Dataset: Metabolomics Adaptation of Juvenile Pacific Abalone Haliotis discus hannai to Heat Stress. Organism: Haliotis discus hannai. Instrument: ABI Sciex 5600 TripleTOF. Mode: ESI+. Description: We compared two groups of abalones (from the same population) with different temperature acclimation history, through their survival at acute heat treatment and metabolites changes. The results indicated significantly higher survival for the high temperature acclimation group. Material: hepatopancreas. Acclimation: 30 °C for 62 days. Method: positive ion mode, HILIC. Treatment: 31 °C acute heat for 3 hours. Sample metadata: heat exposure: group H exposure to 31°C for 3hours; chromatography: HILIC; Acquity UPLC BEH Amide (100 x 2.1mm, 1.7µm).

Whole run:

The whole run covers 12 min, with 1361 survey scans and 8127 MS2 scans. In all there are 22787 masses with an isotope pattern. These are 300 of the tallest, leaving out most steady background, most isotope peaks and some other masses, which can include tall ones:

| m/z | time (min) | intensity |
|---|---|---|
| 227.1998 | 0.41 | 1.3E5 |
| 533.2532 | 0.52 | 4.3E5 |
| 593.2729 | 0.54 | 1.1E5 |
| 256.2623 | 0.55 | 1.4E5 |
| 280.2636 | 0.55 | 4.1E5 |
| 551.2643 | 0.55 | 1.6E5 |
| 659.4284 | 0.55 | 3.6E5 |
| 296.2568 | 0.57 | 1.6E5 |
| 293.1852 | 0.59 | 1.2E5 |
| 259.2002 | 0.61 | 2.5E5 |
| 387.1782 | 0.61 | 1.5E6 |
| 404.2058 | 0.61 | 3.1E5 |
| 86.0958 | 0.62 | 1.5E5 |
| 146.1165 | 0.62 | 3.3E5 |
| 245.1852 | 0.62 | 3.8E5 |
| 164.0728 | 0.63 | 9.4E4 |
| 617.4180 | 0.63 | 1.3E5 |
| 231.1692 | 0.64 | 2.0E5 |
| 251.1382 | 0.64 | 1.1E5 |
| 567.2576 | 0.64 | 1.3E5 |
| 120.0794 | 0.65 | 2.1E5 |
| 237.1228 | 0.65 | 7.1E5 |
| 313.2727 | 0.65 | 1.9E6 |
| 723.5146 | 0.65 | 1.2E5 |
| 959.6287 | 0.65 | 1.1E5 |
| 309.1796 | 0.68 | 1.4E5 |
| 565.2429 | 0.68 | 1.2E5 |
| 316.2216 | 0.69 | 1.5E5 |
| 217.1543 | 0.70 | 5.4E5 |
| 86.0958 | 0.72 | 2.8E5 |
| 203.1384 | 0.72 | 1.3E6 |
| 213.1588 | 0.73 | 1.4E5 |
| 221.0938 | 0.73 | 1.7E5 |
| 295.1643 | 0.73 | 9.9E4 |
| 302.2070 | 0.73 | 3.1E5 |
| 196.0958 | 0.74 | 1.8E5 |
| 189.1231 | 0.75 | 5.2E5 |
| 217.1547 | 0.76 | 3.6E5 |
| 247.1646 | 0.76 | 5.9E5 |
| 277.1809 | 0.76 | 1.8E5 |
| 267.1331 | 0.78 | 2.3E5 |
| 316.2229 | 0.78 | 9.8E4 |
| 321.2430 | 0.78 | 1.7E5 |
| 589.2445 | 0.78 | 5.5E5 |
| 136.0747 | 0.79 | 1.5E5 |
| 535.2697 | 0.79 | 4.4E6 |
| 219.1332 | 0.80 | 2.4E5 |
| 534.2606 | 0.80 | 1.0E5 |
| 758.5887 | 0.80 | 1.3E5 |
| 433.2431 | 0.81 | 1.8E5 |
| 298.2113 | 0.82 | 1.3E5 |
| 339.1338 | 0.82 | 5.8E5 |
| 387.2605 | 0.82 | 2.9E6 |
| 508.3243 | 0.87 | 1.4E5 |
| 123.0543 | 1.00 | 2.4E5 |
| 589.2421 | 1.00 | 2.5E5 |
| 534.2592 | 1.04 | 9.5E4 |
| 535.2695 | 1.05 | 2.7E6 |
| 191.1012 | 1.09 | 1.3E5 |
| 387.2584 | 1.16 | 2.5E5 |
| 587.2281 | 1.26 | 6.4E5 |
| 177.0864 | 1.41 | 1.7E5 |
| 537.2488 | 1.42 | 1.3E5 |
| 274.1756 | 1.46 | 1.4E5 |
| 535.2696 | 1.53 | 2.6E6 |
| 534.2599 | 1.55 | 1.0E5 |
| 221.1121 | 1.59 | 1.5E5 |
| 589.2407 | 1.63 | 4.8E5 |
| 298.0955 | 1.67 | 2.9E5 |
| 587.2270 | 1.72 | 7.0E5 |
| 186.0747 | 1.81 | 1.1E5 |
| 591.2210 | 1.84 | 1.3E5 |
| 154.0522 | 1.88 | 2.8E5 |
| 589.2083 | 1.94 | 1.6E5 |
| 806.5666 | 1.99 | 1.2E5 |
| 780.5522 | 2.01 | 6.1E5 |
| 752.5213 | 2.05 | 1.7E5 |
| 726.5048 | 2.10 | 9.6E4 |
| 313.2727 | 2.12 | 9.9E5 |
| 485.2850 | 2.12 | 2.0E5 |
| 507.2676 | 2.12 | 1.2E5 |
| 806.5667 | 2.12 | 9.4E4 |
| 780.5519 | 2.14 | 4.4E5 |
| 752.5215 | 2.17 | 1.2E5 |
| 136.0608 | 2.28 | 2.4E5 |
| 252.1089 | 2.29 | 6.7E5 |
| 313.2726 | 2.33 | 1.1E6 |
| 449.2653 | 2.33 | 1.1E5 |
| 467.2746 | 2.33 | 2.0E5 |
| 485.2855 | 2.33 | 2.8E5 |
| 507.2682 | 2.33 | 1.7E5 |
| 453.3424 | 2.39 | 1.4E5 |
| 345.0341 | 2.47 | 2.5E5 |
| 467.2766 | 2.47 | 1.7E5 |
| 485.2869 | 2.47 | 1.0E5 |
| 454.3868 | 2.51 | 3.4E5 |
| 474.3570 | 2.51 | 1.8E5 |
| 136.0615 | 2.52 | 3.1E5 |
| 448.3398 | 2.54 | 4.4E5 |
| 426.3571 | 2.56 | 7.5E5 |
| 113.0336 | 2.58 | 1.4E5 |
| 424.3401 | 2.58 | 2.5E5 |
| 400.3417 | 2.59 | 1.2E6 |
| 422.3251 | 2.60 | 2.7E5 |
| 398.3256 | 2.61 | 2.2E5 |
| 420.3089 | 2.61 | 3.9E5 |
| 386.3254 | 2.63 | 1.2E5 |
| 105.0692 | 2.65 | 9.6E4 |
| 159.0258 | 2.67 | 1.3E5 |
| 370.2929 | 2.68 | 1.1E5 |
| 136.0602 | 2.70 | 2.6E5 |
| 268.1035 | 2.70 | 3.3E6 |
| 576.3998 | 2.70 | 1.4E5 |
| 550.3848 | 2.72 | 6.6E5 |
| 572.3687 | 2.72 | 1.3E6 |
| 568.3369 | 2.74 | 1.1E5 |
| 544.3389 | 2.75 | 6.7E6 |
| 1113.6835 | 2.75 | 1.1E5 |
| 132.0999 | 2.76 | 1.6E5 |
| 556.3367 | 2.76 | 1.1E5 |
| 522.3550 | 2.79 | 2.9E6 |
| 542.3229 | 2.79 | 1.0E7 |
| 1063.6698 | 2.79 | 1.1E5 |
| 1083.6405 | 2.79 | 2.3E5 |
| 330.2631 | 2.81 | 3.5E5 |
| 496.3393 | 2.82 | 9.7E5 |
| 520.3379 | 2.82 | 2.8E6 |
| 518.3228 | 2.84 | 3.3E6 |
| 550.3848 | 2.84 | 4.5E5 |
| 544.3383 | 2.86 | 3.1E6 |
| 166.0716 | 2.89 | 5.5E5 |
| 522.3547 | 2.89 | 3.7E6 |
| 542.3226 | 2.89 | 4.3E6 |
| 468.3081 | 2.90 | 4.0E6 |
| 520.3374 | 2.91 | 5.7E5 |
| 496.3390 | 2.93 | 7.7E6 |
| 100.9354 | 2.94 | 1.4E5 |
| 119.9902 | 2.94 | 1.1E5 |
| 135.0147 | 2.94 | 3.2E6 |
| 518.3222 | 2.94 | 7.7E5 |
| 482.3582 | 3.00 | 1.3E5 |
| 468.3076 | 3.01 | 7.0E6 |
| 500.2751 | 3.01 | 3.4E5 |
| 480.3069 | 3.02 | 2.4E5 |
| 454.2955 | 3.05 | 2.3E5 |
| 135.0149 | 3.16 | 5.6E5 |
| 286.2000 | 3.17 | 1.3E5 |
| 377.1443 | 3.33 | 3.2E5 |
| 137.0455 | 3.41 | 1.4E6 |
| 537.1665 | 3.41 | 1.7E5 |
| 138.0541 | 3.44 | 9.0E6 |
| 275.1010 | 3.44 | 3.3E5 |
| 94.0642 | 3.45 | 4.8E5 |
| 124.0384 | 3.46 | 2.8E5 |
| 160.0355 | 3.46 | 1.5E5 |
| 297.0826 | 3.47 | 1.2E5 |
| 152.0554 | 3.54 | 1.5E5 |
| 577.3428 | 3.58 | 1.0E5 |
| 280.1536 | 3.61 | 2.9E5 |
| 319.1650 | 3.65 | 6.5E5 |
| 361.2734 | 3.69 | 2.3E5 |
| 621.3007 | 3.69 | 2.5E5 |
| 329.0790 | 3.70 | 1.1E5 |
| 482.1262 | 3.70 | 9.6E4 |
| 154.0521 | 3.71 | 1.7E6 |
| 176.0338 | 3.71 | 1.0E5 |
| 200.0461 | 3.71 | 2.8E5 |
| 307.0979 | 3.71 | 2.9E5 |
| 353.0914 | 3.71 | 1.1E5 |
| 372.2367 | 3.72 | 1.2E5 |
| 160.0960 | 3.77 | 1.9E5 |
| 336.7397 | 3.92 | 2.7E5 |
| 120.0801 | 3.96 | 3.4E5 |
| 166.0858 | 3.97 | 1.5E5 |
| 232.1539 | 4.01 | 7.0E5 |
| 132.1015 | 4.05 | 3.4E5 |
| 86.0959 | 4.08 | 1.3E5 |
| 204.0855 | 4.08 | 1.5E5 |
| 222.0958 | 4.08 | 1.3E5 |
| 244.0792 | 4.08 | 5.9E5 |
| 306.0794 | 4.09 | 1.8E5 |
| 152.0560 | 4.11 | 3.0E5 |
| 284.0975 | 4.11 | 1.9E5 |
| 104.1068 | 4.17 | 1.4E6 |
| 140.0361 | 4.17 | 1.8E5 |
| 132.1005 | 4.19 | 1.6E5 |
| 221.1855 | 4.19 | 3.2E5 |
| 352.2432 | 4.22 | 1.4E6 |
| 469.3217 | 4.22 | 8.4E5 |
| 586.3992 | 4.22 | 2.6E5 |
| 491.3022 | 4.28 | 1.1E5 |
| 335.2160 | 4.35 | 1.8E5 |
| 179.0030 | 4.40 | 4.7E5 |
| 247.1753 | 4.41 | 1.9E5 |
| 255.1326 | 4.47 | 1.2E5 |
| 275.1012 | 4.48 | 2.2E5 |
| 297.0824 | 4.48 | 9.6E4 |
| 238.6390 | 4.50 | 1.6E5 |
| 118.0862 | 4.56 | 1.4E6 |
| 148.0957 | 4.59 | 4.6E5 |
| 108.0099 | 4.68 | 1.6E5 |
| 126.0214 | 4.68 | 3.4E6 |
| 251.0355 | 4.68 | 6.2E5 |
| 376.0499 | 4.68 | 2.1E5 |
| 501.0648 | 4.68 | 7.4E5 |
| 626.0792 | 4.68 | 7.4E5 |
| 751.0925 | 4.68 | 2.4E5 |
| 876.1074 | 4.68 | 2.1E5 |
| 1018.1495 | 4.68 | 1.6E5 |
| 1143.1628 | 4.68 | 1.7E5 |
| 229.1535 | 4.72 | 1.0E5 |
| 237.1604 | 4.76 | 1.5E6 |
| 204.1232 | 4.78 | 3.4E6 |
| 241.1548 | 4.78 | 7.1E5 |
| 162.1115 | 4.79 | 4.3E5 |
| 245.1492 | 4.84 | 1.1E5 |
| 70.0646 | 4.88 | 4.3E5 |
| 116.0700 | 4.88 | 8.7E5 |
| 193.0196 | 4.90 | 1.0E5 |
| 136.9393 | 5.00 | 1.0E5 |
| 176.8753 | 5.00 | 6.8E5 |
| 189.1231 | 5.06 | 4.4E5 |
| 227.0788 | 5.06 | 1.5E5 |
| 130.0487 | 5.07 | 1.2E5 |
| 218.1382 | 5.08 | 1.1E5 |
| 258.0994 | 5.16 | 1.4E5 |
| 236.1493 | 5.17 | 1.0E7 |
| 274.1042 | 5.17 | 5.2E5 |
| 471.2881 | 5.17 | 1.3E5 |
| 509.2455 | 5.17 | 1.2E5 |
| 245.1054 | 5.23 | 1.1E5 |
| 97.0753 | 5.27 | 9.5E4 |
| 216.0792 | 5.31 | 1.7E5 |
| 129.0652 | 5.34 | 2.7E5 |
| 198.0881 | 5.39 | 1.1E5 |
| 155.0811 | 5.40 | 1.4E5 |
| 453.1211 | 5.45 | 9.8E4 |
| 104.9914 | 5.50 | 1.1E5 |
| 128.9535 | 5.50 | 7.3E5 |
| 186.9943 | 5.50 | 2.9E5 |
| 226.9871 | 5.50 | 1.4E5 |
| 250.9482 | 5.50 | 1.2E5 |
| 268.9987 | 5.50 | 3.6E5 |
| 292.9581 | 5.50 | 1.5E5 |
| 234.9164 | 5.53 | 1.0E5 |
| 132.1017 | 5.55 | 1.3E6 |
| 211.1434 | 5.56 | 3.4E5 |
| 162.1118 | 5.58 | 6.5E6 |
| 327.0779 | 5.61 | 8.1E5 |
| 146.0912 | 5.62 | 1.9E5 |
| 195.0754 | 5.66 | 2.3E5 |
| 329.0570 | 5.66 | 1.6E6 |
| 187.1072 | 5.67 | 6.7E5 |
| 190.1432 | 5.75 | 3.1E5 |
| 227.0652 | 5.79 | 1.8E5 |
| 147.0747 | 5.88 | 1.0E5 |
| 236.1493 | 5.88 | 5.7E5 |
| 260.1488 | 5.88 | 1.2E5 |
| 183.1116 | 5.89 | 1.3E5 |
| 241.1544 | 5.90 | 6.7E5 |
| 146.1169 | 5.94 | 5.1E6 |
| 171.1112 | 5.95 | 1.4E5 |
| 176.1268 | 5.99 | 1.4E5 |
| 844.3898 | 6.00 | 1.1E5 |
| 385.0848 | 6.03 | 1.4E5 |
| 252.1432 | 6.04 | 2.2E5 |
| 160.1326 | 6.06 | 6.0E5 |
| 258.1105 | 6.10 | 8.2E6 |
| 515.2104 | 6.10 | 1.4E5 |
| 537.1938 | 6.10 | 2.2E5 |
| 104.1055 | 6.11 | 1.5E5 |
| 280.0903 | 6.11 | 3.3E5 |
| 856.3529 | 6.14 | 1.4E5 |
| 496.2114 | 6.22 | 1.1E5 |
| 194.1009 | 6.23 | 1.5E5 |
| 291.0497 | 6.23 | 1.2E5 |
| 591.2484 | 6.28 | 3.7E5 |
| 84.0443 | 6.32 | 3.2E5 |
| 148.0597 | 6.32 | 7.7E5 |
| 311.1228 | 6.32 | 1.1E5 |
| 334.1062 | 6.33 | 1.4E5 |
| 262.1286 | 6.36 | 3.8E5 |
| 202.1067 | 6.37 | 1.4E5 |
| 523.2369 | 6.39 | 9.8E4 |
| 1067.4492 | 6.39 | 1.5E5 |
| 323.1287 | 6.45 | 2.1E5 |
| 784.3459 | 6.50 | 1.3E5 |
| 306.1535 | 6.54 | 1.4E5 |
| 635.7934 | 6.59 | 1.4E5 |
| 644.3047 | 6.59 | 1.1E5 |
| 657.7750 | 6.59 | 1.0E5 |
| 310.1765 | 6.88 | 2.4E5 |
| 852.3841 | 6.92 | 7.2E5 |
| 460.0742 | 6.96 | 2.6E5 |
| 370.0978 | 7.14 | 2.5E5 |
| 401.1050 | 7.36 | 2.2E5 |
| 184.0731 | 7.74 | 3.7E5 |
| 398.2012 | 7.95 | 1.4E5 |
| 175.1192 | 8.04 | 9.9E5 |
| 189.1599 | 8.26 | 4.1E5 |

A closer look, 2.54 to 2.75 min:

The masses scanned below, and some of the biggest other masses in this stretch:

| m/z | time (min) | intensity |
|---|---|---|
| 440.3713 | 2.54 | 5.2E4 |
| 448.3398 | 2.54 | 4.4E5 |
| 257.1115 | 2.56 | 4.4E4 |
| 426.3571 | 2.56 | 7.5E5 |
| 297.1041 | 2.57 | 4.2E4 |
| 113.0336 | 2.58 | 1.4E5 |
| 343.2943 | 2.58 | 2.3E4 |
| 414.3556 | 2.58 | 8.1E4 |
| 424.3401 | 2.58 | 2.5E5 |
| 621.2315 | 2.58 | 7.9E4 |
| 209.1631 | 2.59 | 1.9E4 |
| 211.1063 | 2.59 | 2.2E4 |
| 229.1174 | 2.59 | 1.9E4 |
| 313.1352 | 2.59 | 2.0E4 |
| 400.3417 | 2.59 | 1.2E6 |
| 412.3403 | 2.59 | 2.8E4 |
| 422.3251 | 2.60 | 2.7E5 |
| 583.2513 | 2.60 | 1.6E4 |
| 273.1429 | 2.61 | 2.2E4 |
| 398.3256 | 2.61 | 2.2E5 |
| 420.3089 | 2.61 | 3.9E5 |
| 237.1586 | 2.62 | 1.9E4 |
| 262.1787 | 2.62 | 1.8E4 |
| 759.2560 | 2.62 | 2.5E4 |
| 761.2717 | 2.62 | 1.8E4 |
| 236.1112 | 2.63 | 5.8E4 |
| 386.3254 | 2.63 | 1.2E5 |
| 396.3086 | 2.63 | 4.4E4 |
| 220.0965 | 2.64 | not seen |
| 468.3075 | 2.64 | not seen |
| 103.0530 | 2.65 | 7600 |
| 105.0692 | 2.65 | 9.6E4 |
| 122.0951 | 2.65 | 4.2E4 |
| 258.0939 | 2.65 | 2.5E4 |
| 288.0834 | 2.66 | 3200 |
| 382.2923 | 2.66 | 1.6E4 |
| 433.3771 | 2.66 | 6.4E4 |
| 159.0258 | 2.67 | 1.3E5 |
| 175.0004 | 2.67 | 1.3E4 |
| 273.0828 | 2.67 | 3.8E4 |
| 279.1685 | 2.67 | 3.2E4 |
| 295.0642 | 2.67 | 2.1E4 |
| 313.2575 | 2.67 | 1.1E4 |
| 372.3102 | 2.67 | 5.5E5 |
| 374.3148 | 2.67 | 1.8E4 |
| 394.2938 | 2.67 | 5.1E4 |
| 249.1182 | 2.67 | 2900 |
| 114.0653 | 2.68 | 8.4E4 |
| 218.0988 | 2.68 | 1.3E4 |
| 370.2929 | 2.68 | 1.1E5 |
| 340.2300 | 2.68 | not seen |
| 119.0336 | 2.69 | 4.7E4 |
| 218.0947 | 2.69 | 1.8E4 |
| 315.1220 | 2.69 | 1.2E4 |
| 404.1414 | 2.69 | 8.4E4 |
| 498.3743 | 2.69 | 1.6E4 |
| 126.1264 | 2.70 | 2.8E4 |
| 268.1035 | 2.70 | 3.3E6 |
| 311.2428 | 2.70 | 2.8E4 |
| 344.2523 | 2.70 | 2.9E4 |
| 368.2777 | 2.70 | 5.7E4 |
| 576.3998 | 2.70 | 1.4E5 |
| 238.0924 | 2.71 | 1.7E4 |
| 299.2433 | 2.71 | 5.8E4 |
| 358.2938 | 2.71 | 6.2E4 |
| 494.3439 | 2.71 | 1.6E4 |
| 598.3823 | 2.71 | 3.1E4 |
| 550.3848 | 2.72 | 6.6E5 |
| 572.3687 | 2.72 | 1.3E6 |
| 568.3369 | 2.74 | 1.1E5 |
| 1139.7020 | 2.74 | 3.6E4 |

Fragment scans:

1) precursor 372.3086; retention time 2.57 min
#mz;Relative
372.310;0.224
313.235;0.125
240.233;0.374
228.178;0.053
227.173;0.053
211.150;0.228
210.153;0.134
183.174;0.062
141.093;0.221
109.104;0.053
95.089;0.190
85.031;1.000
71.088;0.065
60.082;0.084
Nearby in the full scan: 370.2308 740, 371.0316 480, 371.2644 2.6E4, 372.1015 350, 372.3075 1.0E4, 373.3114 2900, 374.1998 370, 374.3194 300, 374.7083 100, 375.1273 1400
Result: Best ion formula, uncertain: C21H42NO4+. Much of the strong signal is not assigned to this ion.

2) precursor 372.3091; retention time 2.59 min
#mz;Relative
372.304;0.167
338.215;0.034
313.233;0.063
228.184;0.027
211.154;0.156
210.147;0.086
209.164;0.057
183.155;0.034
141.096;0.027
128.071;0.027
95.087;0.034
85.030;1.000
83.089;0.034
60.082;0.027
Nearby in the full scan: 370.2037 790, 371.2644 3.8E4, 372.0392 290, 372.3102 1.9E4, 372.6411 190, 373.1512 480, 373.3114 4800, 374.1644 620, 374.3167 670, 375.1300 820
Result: Ion formula C21H42NO4+; adduct and structure open. (p = 0.99). Likely class: Fatty Acyls.
Peak formulas, by exact mass:
m/z 85.030 C4H5O2+

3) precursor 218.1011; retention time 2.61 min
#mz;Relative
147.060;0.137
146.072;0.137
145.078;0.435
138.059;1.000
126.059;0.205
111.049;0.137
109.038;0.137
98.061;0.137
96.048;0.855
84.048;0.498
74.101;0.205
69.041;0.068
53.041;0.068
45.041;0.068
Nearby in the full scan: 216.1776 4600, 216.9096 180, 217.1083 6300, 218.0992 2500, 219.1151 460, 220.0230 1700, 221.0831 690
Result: Best ion formula, uncertain: C9H16NO5+. Much of the strong signal is not assigned to this ion.

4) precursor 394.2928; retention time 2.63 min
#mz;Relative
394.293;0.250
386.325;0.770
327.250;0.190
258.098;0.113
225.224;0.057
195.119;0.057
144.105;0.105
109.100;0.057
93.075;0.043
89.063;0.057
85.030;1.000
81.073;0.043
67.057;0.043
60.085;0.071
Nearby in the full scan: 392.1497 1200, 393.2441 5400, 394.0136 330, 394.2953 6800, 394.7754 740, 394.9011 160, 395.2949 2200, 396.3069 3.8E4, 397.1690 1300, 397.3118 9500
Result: Ion formula C21H41NNaO4+; adduct and structure open. This ion alone may not settle the call.

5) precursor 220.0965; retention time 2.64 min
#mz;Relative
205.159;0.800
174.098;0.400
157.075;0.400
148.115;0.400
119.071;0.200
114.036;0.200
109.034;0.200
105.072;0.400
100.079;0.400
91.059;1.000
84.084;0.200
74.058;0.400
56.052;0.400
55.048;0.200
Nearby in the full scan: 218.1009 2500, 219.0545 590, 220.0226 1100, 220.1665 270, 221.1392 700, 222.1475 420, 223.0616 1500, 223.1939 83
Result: Best ion formula, uncertain: C12H14NO3+. Much of the strong signal is not assigned to this ion.

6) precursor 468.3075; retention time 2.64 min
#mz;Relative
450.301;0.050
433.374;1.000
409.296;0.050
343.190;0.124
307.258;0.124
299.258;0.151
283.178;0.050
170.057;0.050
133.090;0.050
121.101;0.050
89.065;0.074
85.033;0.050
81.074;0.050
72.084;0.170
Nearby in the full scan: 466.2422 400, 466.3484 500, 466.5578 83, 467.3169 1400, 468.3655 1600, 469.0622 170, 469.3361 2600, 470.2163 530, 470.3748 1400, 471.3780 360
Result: Best ion formula, uncertain: C22H47NO7P+. This spectrum alone may not be enough to confirm it. Much of the strong signal is not assigned to this ion.

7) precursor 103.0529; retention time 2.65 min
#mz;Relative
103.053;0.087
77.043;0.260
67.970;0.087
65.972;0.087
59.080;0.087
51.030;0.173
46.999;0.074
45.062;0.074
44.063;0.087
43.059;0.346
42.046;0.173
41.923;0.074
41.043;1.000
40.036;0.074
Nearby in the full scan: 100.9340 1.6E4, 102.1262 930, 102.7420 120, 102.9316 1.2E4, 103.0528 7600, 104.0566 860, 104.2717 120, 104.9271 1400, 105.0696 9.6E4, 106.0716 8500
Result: Ion formula C8H7+; adduct and structure open. Possibly formed in the source. Much of the strong signal is not assigned to this ion. The spectrum may be mixed.

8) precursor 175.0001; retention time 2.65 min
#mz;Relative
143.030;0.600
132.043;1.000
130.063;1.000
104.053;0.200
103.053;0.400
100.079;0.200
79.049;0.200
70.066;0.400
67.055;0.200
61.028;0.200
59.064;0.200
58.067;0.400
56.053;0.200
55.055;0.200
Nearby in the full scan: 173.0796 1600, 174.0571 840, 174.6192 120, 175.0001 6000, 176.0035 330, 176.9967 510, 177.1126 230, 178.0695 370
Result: Small ions: 61.028 C2H5O2+. No formula scored well. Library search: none.

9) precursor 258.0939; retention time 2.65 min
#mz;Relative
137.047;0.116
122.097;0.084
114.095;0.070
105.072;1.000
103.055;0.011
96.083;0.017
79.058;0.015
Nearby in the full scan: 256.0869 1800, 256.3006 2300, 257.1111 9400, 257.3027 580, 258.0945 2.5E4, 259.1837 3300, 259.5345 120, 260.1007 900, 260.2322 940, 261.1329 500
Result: [M+Na]+ of C9H17NO6; probably Methyl 2-acetamido-2-deoxy-glucopyranoside, COC1OC(CO)C(O)C(O)C1NC(C)=O or a near isomer. (p = 0.78). Likely class: Organooxygen compounds. This ion alone may not settle the call.
Peak formulas, by exact mass:
m/z 122.097 C8H12N+
m/z 105.072 C8H9+

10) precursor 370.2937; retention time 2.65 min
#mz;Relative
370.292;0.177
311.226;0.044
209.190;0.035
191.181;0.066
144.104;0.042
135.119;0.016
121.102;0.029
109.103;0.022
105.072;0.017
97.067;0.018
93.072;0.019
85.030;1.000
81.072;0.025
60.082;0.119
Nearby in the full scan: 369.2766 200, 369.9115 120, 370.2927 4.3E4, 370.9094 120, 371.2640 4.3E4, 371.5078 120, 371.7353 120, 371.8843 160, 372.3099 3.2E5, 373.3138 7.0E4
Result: CAR 14:1, C21H39NO4, [M+H]+; acylcarnitine by its class-specific fragments.
Peak formulas, by exact mass:
m/z 311.226 C18H31O4+ loss of C3H9N
m/z 191.181 C14H23+
m/z 144.104 C7H14NO2+
m/z 85.030 C4H5O2+
m/z 60.082 C3H10N+

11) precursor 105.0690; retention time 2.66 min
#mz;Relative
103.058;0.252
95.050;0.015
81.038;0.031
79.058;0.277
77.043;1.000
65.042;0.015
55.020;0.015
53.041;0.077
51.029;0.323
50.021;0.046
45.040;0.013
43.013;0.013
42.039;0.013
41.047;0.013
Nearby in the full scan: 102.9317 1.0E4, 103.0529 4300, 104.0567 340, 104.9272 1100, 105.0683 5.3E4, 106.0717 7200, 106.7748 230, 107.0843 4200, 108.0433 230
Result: Best ion formula, uncertain: C8H9+. This ion alone may not settle the call. Much of the strong signal is not assigned to this ion.

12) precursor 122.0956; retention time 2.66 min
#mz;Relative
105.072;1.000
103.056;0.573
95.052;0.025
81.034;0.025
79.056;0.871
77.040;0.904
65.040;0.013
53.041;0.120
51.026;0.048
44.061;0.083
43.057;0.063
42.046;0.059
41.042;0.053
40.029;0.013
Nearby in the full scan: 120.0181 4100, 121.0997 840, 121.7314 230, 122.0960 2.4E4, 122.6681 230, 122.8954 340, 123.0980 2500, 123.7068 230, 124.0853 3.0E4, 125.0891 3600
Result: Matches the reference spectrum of Phenethylamine. Formula C8H11N, ion [M+H]+, structure NCCc1ccccc1. The spectrum does not separate it from Phenylethylamine (CC(N)c1ccccc1). Class: Benzenoids / Benzene and substituted derivatives.
Peak formulas, by exact mass:
m/z 105.072 C8H9+ loss of NH3
m/z 79.056 C6H7+ loss of C2H5N
m/z 77.040 C6H5+ loss of C2H7N

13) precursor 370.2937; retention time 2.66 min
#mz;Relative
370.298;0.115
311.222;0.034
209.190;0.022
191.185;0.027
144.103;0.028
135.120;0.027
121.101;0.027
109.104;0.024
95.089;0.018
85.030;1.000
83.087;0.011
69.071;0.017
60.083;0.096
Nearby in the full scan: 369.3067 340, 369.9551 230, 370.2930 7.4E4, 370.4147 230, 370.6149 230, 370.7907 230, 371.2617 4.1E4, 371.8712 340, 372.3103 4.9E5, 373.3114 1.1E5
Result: Level 3: CAR 14:1 | C21H39NO4 | [M+H]+. The chain is known only by its carbons and double bonds.
Peak formulas, by exact mass:
m/z 370.298 precursor
m/z 85.030 C4H5O2+

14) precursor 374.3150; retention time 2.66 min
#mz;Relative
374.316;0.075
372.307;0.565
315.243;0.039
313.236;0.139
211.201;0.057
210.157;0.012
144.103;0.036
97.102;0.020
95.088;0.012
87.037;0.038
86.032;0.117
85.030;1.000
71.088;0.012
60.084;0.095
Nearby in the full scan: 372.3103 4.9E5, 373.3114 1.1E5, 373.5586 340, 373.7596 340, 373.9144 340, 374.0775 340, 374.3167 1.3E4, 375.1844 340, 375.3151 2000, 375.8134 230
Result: Best ion formula, uncertain: C21H42NO4+. What was isolated is the M+2 isotope of that ion. (p = 0.75)

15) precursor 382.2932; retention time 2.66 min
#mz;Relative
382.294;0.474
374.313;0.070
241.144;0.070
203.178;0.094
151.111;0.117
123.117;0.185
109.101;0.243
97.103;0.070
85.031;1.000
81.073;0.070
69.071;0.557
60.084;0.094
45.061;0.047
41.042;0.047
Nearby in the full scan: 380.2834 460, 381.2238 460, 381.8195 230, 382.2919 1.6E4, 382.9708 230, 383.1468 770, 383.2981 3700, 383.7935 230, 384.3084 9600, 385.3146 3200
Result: Best ion formula, uncertain: C22H40NO4+. This spectrum alone may not be enough to confirm it.

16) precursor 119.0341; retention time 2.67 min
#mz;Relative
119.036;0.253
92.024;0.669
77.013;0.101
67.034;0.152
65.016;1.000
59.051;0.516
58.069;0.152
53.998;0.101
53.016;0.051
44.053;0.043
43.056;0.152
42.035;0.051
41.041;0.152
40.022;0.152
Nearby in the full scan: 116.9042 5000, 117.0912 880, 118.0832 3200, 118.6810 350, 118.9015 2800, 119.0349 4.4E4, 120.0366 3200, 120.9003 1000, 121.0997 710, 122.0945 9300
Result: Best ion formula, uncertain: C5H3N4+. This spectrum alone may not be enough to confirm it. Much of the strong signal is not assigned to this ion.

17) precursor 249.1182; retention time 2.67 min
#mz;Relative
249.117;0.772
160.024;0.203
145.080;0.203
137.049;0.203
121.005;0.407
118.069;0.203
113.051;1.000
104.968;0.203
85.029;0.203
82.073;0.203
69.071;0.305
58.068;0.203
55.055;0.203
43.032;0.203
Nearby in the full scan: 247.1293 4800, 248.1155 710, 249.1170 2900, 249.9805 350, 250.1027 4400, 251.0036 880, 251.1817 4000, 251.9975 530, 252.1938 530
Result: Small ions: 69.071 C5H9+, 55.055 C4H7+. No formula scored well. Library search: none.

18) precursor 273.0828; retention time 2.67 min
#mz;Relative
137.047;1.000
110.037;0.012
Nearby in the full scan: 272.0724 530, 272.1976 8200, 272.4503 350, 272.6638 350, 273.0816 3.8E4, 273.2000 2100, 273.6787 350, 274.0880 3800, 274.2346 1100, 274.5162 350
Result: Ion formula C10H9N8O2+; adduct and structure open. (p = 0.98). Likely class: Imidazopyrimidines.
Peak formulas, by exact mass:
m/z 137.047 C5H5N4O+

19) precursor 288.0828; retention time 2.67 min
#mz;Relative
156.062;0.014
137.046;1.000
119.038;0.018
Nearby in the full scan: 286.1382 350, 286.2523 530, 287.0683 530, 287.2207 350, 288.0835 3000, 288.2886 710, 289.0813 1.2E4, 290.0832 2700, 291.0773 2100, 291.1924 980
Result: Best ion formula, uncertain: C13H15NNaO5+. This ion alone may not settle the call. (p = 0.75).
Peak formulas, by exact mass:
m/z 137.046 C4H9O5+

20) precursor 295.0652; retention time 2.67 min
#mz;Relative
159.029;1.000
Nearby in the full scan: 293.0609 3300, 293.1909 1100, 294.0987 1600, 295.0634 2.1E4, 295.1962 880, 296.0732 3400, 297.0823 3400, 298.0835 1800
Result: Ion formula C10H8N8NaO2+; adduct and structure open. This ion alone may not settle the call. (p = 0.96).
Peak formulas, by exact mass:
m/z 159.029 C5H4N4NaO+

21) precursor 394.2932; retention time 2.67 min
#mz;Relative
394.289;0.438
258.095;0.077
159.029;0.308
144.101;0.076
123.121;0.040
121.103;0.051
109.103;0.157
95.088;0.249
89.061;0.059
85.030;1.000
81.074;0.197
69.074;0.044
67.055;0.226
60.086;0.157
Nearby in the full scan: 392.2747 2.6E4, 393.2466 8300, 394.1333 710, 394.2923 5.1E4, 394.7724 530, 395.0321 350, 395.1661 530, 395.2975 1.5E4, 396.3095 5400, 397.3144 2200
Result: Likely the lipid CAR 14:0 (C21H41NO4, [M+Na]+). This ion alone may not settle the call. (p = 0.71).
Peak formulas, by exact mass:
m/z 121.103 C9H13+
m/z 109.103 C8H13+
m/z 85.030 C4H5O2+
m/z 67.055 C5H7+

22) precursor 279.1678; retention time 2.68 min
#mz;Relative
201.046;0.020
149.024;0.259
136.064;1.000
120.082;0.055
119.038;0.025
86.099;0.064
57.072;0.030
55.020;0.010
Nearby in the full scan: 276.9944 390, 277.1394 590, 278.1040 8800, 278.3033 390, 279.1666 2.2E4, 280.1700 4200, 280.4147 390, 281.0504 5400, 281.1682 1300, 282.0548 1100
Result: Ranked ion formulas (unconfirmed): C15H23N2O3+, score 0.62. The first would be C15H22N2O3 as [M+H]+. If C15H23N2O3+: peaks explained: 149.024 C8H5O3+, 120.082 C8H10N+, 86.099 C5H12N+. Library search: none.

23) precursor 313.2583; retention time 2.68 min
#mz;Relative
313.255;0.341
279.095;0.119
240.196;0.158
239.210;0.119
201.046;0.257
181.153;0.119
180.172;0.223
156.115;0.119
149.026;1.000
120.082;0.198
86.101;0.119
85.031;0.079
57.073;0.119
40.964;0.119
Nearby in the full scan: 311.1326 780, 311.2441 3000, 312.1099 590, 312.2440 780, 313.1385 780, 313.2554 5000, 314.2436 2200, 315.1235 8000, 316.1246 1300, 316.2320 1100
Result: No formula scored well. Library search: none.

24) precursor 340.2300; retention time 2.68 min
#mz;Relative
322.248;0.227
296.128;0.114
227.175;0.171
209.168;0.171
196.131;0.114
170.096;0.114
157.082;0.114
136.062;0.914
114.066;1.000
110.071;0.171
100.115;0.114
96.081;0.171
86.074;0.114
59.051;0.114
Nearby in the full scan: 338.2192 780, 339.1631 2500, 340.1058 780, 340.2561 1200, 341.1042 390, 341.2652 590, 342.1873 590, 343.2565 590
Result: Small ions: 59.051 C3H7O+. No formula scored well. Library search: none.

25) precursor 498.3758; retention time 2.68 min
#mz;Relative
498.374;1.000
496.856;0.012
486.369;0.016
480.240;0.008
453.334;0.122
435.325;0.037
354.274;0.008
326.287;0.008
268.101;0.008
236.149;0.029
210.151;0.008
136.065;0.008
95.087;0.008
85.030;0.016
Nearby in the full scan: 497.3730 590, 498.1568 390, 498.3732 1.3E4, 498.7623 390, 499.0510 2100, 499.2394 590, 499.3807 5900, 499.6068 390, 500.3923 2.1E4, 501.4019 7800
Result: Small ions: 95.087 C7H11+, 85.030 C4H5O2+. No formula scored well. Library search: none.

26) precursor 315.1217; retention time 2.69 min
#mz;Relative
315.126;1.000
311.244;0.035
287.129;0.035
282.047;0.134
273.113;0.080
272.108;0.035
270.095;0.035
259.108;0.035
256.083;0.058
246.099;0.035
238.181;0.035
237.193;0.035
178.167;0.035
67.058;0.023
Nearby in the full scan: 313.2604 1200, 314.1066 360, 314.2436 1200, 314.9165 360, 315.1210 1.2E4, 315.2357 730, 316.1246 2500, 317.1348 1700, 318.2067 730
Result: Losses from the precursor: CO to 287.129, C2H2O to 273.113. No formula scored well. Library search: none.

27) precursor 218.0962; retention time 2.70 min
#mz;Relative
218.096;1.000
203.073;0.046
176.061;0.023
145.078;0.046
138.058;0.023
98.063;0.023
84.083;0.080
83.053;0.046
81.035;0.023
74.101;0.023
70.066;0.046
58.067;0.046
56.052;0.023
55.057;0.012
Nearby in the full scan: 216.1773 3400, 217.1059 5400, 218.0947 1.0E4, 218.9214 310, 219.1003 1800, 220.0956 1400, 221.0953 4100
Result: Small ions: 84.083 C5H10N+, 70.066 C4H8N+, 58.067 C3H8N+. Often a marker: 84.083 (lysine or pipecolate immonium), 70.066 (proline immonium); isomers are possible. Ranked ion formulas (unconfirmed): C16H12N+, score 0.57. The first would be C16H11N as [M+H]+. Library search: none.

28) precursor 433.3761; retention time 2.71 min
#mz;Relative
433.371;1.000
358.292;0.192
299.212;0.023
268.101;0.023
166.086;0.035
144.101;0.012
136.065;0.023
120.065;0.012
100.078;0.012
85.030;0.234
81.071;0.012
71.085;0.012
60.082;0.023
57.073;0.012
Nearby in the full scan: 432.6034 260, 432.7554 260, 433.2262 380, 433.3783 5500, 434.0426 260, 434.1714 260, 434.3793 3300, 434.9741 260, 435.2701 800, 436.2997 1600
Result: Small ions: 85.030 C4H5O2+, 60.082 C3H10N+. Often a marker: 85.030 (the acylcarnitine marker); isomers are possible. Ranked ion formulas (unconfirmed): C27H49N2O2+, score 0.42. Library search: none.

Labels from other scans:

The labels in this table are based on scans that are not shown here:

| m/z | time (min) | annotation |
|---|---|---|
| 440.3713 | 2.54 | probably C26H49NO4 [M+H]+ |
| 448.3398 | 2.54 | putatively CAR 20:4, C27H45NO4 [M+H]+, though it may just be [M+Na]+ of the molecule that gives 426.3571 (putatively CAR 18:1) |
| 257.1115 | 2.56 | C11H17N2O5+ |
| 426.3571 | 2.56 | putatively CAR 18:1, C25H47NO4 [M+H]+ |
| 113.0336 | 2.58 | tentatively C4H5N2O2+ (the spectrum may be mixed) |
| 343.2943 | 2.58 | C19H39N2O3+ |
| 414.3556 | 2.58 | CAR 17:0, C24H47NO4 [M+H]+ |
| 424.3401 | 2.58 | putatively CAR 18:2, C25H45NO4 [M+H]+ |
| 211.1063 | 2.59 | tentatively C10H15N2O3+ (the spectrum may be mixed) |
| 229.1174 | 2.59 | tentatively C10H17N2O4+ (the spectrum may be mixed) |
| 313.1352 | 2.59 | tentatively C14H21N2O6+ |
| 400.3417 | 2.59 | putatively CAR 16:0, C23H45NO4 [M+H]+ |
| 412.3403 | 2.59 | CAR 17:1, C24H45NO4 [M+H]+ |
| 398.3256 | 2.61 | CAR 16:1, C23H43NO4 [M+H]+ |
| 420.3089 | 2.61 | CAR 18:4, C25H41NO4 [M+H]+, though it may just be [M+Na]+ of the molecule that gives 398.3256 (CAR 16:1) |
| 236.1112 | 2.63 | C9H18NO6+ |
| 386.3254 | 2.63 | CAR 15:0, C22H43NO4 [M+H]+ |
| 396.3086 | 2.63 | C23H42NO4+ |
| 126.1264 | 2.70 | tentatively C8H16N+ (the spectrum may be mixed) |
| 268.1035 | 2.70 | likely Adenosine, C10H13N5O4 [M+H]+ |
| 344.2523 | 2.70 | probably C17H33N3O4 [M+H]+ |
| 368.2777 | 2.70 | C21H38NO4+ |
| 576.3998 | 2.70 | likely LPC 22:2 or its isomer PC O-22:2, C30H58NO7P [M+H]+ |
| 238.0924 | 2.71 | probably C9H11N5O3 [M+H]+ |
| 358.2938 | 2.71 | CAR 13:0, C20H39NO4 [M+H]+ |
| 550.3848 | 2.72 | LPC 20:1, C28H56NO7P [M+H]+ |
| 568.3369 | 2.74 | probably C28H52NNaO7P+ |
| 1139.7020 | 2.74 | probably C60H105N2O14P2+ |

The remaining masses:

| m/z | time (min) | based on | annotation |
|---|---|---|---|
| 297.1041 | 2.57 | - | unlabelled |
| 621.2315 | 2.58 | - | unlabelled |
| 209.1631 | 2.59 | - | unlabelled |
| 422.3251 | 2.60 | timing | probably [M+Na]+ of the molecule that gives 400.3417 (putatively CAR 16:0) |
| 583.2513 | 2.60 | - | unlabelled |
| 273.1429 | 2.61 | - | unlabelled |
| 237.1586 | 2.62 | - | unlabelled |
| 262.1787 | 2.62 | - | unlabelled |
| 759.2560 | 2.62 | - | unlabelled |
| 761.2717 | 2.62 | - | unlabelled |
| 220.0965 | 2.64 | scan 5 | tentatively C12H14NO3+ (the spectrum may be mixed) (not in the survey scan, so doubtful) |
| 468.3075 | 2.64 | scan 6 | tentatively C22H47NO7P+ (the spectrum may be mixed) (not in the survey scan, so doubtful) |
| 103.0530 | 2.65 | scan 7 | probably C8H7+ (the spectrum may be mixed) |
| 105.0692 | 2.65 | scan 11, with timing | probably [M+H-NH3]+ of the molecule that gives 122.0951 (putatively Phenethylamine or an isomer) |
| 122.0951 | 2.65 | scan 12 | putatively Phenethylamine or an isomer, C8H11N [M+H]+ |
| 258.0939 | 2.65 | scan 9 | likely Methyl 2-acetamido-2-deoxy-glucopyranoside or an isomer, C9H17NO6 [M+Na]+ |
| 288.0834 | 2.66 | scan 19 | tentatively C13H15NNaO5+ |
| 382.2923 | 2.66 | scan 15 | tentatively C22H40NO4+ |
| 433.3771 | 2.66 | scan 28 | unlabelled |
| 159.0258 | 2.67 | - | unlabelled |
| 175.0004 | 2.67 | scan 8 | unlabelled |
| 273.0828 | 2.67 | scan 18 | C10H9N8O2+ |
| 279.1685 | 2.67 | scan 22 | unlabelled |
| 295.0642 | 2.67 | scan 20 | probably C10H8N8NaO2+ |
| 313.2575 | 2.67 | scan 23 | unlabelled |
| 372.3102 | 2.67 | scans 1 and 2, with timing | probably [M+H]+ of the molecule that gives 394.2938 (likely CAR 14:0) |
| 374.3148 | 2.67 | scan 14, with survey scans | probably an isotope peak of 372.3102 |
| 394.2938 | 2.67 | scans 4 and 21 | likely CAR 14:0, C21H41NO4 [M+Na]+ |
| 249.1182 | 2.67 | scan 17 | unlabelled |
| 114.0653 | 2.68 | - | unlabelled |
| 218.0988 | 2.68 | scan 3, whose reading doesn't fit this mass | unlabelled |
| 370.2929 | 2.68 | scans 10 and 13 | CAR 14:1, C21H39NO4 [M+H]+ |
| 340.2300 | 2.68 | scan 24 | unlabelled |
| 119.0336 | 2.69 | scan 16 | tentatively C5H3N4+ (the spectrum may be mixed) |
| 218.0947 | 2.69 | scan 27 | unlabelled |
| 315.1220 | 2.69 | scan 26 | unlabelled |
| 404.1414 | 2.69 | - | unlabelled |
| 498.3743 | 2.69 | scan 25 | unlabelled |
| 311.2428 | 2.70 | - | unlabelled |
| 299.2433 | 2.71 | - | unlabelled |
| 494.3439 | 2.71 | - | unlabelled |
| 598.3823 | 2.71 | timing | probably [M+Na]+ of the molecule that gives 576.3998 (likely LPC 22:2 or its isomer PC O-22:2) |
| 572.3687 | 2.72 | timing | probably [M+Na]+ of the molecule that gives 550.3848 (LPC 20:1) |

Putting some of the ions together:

- At 2.59 min, 2 masses probably come from one molecule, putatively CAR 16:0 (C23H45NO4): 400.3417 [M+H]+ and 422.3251 [M+Na]+.
- At 2.65 min, 2 masses probably come from one molecule, putatively Phenethylamine or an isomer (C8H11N): 122.0951 [M+H]+ and 105.0692 [M+H-NH3]+.
- At 2.67 min, 2 masses probably come from one molecule, likely CAR 14:0 (C21H41NO4): 394.2938 [M+Na]+ and 372.3102 [M+H]+.
- At 2.70 min, 2 masses probably come from one molecule, likely LPC 22:2 or its isomer PC O-22:2 (C30H58NO7P): 576.3998 [M+H]+ and 598.3823 [M+Na]+.
- At 2.72 min, 2 masses probably come from one molecule, LPC 20:1 (C28H56NO7P): 550.3848 [M+H]+ and 572.3687 [M+Na]+.